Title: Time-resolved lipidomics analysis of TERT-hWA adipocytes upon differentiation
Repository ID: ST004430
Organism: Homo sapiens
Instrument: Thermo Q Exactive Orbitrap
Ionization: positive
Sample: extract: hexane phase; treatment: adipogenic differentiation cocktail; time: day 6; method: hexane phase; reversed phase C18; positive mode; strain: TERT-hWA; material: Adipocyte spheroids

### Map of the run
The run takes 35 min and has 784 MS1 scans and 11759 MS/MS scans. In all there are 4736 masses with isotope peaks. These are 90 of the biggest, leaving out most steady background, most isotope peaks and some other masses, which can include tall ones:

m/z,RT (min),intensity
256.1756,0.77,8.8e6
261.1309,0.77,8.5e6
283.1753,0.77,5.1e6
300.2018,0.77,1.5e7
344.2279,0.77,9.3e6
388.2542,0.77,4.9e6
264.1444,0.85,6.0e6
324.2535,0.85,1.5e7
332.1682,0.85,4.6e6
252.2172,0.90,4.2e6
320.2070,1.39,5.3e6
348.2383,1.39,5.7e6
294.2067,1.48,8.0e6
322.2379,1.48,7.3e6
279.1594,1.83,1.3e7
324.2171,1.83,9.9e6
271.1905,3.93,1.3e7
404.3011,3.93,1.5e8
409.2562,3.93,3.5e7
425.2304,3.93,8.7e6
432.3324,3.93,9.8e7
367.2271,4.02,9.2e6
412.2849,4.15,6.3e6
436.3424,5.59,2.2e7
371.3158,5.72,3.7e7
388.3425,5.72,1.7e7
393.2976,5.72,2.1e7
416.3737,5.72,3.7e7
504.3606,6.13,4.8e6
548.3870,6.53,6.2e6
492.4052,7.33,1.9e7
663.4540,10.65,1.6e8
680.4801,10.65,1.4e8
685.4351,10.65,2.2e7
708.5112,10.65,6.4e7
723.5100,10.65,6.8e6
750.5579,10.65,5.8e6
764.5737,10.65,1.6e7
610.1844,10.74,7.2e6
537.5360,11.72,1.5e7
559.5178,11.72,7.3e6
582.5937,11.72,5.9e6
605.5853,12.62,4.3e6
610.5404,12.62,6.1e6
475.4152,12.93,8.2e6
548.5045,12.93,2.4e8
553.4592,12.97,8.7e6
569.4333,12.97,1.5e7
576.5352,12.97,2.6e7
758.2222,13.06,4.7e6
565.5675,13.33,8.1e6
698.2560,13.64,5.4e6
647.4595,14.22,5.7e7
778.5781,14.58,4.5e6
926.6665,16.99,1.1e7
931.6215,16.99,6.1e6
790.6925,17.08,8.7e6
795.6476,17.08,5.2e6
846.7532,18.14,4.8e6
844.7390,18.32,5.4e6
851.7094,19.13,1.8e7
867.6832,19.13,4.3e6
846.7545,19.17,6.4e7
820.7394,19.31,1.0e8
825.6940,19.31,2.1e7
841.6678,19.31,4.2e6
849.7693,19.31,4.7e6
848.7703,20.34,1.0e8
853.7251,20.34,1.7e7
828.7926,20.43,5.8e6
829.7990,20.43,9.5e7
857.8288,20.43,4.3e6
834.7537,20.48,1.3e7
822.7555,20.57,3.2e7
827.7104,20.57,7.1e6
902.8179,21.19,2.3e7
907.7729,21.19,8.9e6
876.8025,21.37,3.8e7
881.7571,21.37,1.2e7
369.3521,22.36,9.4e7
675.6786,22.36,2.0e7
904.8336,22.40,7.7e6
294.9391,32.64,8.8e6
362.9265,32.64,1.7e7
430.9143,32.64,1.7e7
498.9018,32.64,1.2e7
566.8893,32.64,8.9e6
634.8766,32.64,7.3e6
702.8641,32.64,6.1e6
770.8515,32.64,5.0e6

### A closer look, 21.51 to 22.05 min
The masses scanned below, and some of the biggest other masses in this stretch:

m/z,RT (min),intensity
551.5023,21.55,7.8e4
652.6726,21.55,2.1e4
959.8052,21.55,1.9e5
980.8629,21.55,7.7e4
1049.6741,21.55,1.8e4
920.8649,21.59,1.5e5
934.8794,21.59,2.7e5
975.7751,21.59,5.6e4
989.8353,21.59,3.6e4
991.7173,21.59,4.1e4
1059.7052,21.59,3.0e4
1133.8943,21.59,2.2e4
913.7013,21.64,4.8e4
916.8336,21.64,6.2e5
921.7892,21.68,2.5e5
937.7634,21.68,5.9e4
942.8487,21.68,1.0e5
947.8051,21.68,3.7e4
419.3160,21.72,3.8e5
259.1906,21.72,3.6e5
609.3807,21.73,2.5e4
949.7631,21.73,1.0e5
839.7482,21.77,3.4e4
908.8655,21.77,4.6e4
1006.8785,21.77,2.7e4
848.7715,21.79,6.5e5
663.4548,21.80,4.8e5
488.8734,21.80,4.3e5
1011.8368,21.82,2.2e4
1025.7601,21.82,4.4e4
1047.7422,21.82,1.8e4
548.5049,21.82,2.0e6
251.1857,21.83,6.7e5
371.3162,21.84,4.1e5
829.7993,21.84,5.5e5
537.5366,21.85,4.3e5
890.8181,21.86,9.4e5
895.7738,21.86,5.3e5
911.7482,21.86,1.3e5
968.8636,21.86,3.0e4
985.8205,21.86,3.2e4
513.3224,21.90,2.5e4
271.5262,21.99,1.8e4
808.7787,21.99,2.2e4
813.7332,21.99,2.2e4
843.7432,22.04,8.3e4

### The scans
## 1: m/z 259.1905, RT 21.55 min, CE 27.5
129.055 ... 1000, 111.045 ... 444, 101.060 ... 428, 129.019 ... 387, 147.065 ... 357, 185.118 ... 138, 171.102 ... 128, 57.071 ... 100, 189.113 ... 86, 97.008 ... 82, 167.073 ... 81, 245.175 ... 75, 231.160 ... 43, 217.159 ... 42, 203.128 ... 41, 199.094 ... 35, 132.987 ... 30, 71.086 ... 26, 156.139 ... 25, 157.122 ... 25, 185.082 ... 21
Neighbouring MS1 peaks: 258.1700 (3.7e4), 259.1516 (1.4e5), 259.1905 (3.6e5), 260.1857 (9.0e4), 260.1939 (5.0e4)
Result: Ion C14H27O4+, likely [M+H]+ of C14H26O4; structure open. Class: Fatty Acyls.

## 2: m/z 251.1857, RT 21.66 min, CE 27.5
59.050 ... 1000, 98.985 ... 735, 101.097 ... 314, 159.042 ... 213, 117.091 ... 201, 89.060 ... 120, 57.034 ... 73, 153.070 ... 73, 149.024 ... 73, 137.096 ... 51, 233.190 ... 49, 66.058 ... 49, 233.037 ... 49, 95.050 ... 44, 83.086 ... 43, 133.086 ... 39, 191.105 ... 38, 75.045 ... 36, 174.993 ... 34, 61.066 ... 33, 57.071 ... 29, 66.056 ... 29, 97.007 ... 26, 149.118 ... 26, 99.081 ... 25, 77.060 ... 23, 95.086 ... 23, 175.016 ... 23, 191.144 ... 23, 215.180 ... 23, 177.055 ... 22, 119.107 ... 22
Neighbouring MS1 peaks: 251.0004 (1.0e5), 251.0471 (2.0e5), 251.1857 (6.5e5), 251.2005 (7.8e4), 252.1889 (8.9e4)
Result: Ion C12H27O5+, likely [M+H]+ of C12H26O5; structure open. Class: Organooxygen compounds.
Candidates for C12H26O5 [M+H]+, with the chance of each: Tetrapropylene glycol, CC(O)COC(C)COC(C)COC(C)CO 31% | 1-[2-[2-(2-hydroxypropoxy)propoxy]propoxy]propan-2-ol, CC(O)COCC(C)OCC(C)OCC(C)O 6% | 3-[3-[3-(3-hydroxypropoxy)propoxy]propoxy]propan-1-ol, OCCCOCCCOCCCOCCCO 5% | CC(O)COC(C)COCC(C)OCC(C)O 3% | not listed 55%

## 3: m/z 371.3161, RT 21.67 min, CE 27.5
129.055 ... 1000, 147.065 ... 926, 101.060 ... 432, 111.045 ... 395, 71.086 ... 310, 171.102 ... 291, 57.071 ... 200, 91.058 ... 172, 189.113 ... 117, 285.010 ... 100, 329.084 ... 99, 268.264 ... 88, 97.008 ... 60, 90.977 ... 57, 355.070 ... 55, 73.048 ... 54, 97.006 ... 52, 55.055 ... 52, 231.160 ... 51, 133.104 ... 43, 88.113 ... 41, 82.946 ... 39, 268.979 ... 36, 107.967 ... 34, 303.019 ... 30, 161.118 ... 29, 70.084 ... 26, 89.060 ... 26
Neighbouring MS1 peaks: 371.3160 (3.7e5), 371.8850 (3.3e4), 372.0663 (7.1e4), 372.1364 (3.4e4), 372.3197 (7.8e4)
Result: Formula C22H42O4, ion [M+H]+. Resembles Di(2-ethylhexyl) adipate (CCCCC(CC)COC(=O)CCCCC(=O)OCC(CC)CCCC) but not peak for peak; possibly an isomer. Compound class: Lipids and lipid-like molecules > Fatty Acyls.

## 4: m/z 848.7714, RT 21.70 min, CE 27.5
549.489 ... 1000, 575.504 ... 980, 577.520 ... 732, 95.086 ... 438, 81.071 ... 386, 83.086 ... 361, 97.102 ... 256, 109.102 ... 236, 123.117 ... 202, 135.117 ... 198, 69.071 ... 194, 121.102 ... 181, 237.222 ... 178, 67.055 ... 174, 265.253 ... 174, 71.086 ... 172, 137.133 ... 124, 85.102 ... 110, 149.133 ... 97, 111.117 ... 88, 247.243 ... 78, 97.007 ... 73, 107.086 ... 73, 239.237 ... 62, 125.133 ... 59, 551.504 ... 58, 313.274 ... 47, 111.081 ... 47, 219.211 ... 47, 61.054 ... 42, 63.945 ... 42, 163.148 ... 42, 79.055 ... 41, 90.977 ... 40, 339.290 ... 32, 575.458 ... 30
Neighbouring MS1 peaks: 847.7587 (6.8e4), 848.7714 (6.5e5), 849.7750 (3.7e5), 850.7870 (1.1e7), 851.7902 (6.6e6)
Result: Fragments: 577.520 C37H69O4+, 575.504 C37H67O4+, 549.489 C35H65O4+. Level 3: TG 50:2 | C53H98O6 | [M+NH4]+.

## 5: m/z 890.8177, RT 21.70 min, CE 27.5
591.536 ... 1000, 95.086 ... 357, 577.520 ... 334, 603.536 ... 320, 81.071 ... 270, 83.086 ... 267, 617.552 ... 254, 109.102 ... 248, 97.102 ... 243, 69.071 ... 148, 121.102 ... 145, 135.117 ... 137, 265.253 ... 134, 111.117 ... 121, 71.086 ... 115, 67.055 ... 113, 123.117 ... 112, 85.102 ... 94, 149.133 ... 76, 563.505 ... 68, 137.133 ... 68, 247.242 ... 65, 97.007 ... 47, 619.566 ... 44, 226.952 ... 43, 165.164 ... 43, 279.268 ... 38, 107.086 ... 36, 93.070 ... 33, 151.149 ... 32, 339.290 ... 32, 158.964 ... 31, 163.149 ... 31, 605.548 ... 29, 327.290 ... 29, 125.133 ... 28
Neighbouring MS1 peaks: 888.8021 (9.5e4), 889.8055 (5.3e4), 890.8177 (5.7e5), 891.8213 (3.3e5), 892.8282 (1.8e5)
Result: [M+NH4]+ of TG 53:2, C56H104O6 (rule-based lipid annotation). Only the total of carbons and double bonds is known.

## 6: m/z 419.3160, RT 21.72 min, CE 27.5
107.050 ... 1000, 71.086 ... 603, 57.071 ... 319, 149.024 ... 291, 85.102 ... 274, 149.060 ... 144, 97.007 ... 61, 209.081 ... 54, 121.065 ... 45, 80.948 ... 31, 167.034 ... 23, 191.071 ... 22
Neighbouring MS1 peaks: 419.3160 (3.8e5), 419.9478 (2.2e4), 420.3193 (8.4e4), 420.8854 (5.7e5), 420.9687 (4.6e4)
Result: Fragment formulas: 149.060 C9H9O2+, 149.024 C8H5O3+, 107.050 C7H7O+, 85.102 C6H13+, 71.086 C5H11+, 57.071 C4H9+. Ion C26H43O4+, likely [M+H]+ of C26H42O4; structure open.

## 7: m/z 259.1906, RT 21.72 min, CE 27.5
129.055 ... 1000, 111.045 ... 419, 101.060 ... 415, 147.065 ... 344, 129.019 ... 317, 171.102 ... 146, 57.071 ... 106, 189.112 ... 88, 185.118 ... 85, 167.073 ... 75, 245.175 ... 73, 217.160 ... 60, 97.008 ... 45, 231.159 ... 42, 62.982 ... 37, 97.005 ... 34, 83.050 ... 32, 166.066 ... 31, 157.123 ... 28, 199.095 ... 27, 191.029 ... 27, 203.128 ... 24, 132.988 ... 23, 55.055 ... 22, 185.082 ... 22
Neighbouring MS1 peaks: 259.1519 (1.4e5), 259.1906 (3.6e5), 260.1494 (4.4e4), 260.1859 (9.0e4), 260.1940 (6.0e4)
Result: Ion C14H27O4+, likely [M+H]+ of C14H26O4; structure open. Class: Fatty Acyls.

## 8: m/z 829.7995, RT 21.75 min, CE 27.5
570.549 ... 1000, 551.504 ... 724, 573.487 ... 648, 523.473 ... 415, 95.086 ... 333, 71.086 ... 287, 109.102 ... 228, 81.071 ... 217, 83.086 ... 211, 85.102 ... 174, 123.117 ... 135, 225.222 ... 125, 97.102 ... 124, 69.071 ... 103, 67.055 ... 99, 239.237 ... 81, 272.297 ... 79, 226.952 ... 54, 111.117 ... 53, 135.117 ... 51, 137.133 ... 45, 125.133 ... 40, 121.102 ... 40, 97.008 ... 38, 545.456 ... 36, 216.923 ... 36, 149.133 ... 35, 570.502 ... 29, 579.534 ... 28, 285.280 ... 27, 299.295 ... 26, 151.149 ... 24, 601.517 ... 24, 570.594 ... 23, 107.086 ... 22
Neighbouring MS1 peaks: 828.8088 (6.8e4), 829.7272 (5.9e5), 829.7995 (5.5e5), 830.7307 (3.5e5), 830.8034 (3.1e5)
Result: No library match. Formula: undetermined. By mass alone: 109.102 C8H13+, 95.086 C7H11+, 83.086 C6H11+, 81.071 C6H9+, 71.086 C5H11+. The spectrum may be mixed.

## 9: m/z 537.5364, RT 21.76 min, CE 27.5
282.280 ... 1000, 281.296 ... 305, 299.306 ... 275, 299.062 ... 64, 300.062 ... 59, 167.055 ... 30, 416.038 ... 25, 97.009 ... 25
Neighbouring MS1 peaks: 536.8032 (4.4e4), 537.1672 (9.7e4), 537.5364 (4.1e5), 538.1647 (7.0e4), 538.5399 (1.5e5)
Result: [M+H]+ of C34H68N2O2; probably N-[2-(hexadecanoylamino)ethyl]hexadecanamide, CCCCCCCCCCCCCCCC(=O)NCCNC(=O)CCCCCCCCCCCCCCC or a near isomer. Class: Fatty Acyls.

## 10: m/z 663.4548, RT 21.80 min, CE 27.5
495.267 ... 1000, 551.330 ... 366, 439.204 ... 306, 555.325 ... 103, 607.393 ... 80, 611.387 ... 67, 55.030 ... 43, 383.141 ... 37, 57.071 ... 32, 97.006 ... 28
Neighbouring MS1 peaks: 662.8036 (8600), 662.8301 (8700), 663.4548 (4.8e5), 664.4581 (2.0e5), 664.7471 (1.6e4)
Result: Fragments: 551.330 C34H48O4P+, 495.267 C30H40O4P+, 439.204 C26H32O4P+. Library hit: Tris(2,4-di-tert-butylphenyl)phosphate; C42H63O4P; [M+H]+; CC(C)(C)c1ccc(OP(=O)(Oc2ccc(C(C)(C)C)cc2C(C)(C)C)Oc2ccc(C(C)(C)C)cc2C(C)(C)C)c(C(C)(C)C)c1. (Organic acids and derivatives / Organic phosphoric acids and derivatives)

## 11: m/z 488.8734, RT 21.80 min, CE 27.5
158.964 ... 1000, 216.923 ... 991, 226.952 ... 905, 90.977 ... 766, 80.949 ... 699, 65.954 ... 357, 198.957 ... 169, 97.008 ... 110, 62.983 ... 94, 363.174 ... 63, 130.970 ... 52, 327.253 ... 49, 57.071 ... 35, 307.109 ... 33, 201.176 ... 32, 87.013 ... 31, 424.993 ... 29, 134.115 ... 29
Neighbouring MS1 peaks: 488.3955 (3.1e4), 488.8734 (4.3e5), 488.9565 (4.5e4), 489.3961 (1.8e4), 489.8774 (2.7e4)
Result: Reads as inorganic or metal-containing ion.

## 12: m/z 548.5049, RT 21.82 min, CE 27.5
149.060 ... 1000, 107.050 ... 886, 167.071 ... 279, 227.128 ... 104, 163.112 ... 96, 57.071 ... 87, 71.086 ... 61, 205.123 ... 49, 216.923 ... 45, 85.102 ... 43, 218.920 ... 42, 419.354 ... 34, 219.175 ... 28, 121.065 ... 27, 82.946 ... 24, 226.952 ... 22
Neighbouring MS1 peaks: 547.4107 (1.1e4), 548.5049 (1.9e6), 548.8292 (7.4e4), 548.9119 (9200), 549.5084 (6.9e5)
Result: Fragment formulas: 167.071 C9H11O3+, 163.112 C11H15O+, 149.060 C9H9O2+, 107.050 C7H7O+. [M+NH4]+ of C35H62O3; probably Irganox 1076, CCCCCCCCCCCCCCCCCCOC(=O)CCc1cc(C(C)(C)C)c(O)c(C(C)(C)C)c1 or a near isomer. Class: Fatty Acyls.

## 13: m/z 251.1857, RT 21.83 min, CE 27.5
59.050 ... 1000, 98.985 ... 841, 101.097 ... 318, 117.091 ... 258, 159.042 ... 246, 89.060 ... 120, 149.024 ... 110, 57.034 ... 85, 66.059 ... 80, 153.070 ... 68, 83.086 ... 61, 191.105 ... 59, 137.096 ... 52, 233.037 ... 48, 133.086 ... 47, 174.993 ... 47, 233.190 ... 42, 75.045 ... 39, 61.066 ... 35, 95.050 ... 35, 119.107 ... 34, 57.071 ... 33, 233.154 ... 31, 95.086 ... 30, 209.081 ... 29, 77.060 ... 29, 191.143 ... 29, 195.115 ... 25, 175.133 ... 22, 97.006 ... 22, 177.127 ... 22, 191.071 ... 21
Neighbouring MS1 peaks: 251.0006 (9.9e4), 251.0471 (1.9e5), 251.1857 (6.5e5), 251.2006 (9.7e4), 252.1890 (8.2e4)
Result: Ion C12H27O5+, likely [M+H]+ of C12H26O5; structure open. Class: Organooxygen compounds.
Candidates for C12H26O5 [M+H]+, with the chance of each: Tetrapropylene glycol, CC(O)COC(C)COC(C)COC(C)CO 31% | 1-[2-[2-(2-hydroxypropoxy)propoxy]propoxy]propan-2-ol, CC(O)COCC(C)OCC(C)OCC(C)O 6% | 3-[3-[3-(3-hydroxypropoxy)propoxy]propoxy]propan-1-ol, OCCCOCCCOCCCOCCCO 5% | CC(O)COC(C)COCC(C)OCC(C)O 3% | not listed 55%

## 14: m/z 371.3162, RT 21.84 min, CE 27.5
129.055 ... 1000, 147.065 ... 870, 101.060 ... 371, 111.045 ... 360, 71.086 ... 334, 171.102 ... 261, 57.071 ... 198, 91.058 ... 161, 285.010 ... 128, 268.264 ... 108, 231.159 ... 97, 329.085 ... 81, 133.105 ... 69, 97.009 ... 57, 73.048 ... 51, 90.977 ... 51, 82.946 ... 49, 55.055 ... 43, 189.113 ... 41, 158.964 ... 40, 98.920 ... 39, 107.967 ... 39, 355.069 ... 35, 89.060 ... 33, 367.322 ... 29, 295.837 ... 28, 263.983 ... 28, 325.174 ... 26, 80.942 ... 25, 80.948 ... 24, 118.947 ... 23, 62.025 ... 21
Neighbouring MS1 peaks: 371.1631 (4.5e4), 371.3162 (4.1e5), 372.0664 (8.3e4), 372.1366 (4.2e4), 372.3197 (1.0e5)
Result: Formula C22H42O4, ion [M+H]+. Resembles Di(2-ethylhexyl) adipate (C(OC(=O)CCCCC(=O)OCC(CC)CCCC)C(CC)CCCC) but not peak for peak; possibly an isomer. Belongs to Lipids and lipid-like molecules > Fatty Acyls.

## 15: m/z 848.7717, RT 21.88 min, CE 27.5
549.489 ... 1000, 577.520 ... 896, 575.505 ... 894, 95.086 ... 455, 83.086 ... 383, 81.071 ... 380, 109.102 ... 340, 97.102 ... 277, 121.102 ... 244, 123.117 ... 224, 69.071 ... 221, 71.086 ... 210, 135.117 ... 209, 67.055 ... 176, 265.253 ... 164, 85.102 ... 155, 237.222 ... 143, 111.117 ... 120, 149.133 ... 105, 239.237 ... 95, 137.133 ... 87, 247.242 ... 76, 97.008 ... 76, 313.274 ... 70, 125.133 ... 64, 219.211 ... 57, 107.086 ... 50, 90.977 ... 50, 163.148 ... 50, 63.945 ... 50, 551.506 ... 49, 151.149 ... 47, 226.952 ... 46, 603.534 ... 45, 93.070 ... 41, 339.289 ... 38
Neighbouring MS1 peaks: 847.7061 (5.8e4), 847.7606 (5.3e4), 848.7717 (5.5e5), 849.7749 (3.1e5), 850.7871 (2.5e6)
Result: [M+NH4]+ of TG 50:2, C53H98O6 (rule-based lipid annotation).

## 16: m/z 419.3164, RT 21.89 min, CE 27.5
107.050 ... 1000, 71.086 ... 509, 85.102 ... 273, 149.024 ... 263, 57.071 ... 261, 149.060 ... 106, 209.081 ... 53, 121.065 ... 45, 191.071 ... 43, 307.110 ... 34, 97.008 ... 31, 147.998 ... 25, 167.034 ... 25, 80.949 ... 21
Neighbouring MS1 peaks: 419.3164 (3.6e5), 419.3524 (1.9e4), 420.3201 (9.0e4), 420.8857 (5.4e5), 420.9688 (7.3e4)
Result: Ion C26H43O4+, likely [M+H]+ of C26H42O4; structure open.

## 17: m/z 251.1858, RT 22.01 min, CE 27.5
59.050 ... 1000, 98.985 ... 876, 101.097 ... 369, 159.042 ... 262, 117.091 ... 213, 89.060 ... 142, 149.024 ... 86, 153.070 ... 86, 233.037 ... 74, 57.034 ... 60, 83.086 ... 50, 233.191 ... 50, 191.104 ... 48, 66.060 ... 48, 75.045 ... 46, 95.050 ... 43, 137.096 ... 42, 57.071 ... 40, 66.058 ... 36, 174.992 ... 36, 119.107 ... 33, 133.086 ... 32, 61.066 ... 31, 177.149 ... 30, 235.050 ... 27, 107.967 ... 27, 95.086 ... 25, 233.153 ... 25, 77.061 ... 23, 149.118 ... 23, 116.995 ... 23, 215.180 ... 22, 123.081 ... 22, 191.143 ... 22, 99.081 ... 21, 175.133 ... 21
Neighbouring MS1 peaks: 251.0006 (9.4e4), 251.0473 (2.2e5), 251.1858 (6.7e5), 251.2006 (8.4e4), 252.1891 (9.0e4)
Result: Ion C12H27O5+, likely [M+H]+ of C12H26O5; structure open. Class: Organooxygen compounds.
Candidates for C12H26O5 [M+H]+, with the chance of each: Tetrapropylene glycol, CC(O)COC(C)COC(C)COC(C)CO 31% | 1-[2-[2-(2-hydroxypropoxy)propoxy]propoxy]propan-2-ol, CC(O)COCC(C)OCC(C)OCC(C)O 6% | 3-[3-[3-(3-hydroxypropoxy)propoxy]propoxy]propan-1-ol, OCCCOCCCOCCCOCCCO 5% | CC(O)COC(C)COCC(C)OCC(C)O 3% | not listed 55%

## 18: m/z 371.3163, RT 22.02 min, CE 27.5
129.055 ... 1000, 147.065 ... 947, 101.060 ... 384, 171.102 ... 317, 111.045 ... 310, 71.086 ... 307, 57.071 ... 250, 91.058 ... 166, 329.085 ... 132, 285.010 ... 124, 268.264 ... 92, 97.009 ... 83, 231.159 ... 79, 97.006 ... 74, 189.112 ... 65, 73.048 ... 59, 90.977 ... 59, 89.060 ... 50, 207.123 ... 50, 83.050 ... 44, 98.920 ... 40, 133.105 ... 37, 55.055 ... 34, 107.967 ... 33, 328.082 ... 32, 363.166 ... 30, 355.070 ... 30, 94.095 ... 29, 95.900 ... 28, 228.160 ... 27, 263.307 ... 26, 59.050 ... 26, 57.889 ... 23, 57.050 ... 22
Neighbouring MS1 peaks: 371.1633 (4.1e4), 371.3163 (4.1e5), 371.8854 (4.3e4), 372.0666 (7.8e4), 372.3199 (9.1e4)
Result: Formula C22H42O4, ion [M+H]+. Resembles Di(2-ethylhexyl) adipate (CCCCC(CC)COC(=O)CCCCC(=O)OCC(CC)CCCC) but not peak for peak; possibly an isomer. Belongs to Fatty Acyls.

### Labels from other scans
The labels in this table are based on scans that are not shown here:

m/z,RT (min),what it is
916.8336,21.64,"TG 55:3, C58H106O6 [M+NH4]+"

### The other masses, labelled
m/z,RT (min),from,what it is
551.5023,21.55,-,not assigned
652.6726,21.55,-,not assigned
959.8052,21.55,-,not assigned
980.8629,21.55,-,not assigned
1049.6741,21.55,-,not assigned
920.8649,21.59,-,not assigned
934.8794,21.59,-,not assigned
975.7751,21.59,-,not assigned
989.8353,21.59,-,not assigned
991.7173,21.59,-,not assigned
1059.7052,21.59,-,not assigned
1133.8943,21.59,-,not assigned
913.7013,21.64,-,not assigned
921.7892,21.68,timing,probably [M+Na]+ of the molecule that gives 916.8336 (TG 55:3)
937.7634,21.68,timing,probably [M+K]+ of the molecule that gives 916.8336 (TG 55:3)
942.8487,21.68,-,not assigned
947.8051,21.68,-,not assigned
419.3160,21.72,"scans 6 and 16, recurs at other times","probably C26H42O4 [M+H]+ (perhaps background, or a peak's tail)"
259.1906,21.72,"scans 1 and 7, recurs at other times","probably C14H26O4 [M+H]+ (perhaps background, or a peak's tail)"
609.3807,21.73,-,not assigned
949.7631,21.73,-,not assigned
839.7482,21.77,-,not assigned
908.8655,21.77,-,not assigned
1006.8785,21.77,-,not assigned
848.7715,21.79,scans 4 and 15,"TG 50:2, C53H98O6 [M+NH4]+"
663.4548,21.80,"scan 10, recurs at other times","putatively Tris(2,4-di-tert-butylphenyl)phosphate, C42H63O4P [M+H]+, usually a lab contaminant (perhaps background, or a peak's tail)"
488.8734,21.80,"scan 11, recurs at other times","probably an inorganic or metal-containing ion (perhaps background, or a peak's tail)"
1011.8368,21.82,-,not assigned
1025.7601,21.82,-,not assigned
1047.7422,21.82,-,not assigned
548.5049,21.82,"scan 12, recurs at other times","likely Irganox 1076 or an isomer, C35H62O3 [M+NH4]+, usually a lab contaminant (perhaps background, or a peak's tail)"
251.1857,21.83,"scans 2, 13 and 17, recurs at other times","probably C12H26O5 [M+H]+ (perhaps background, or a peak's tail)"
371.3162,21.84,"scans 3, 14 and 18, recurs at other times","tentatively Di(2-ethylhexyl) adipate or an isomer, C22H42O4 [M+H]+, usually a lab contaminant (perhaps background, or a peak's tail)"
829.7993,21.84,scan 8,not assigned
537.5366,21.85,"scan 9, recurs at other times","likely N-[2-(hexadecanoylamino)ethyl]hexadecanamide or an isomer, C34H68N2O2 [M+H]+, usually a lab contaminant (perhaps background, or a peak's tail)"
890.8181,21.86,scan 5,"TG 53:2, C56H104O6 [M+NH4]+"
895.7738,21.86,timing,probably [M+Na]+ of the molecule that gives 890.8181 (TG 53:2)
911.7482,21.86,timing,probably [M+K]+ of the molecule that gives 890.8181 (TG 53:2)
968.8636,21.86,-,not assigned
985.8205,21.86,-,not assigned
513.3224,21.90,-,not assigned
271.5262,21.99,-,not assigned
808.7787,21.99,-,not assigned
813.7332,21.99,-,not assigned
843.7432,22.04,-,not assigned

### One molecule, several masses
- At 21.64 min, 3 masses probably come from one molecule, TG 55:3 (C58H106O6): 916.8336 [M+NH4]+, 921.7892 [M+Na]+ and 937.7634 [M+K]+.
- At 21.86 min, 3 masses probably come from one molecule, TG 53:2 (C56H104O6): 890.8181 [M+NH4]+, 895.7738 [M+Na]+ and 911.7482 [M+K]+.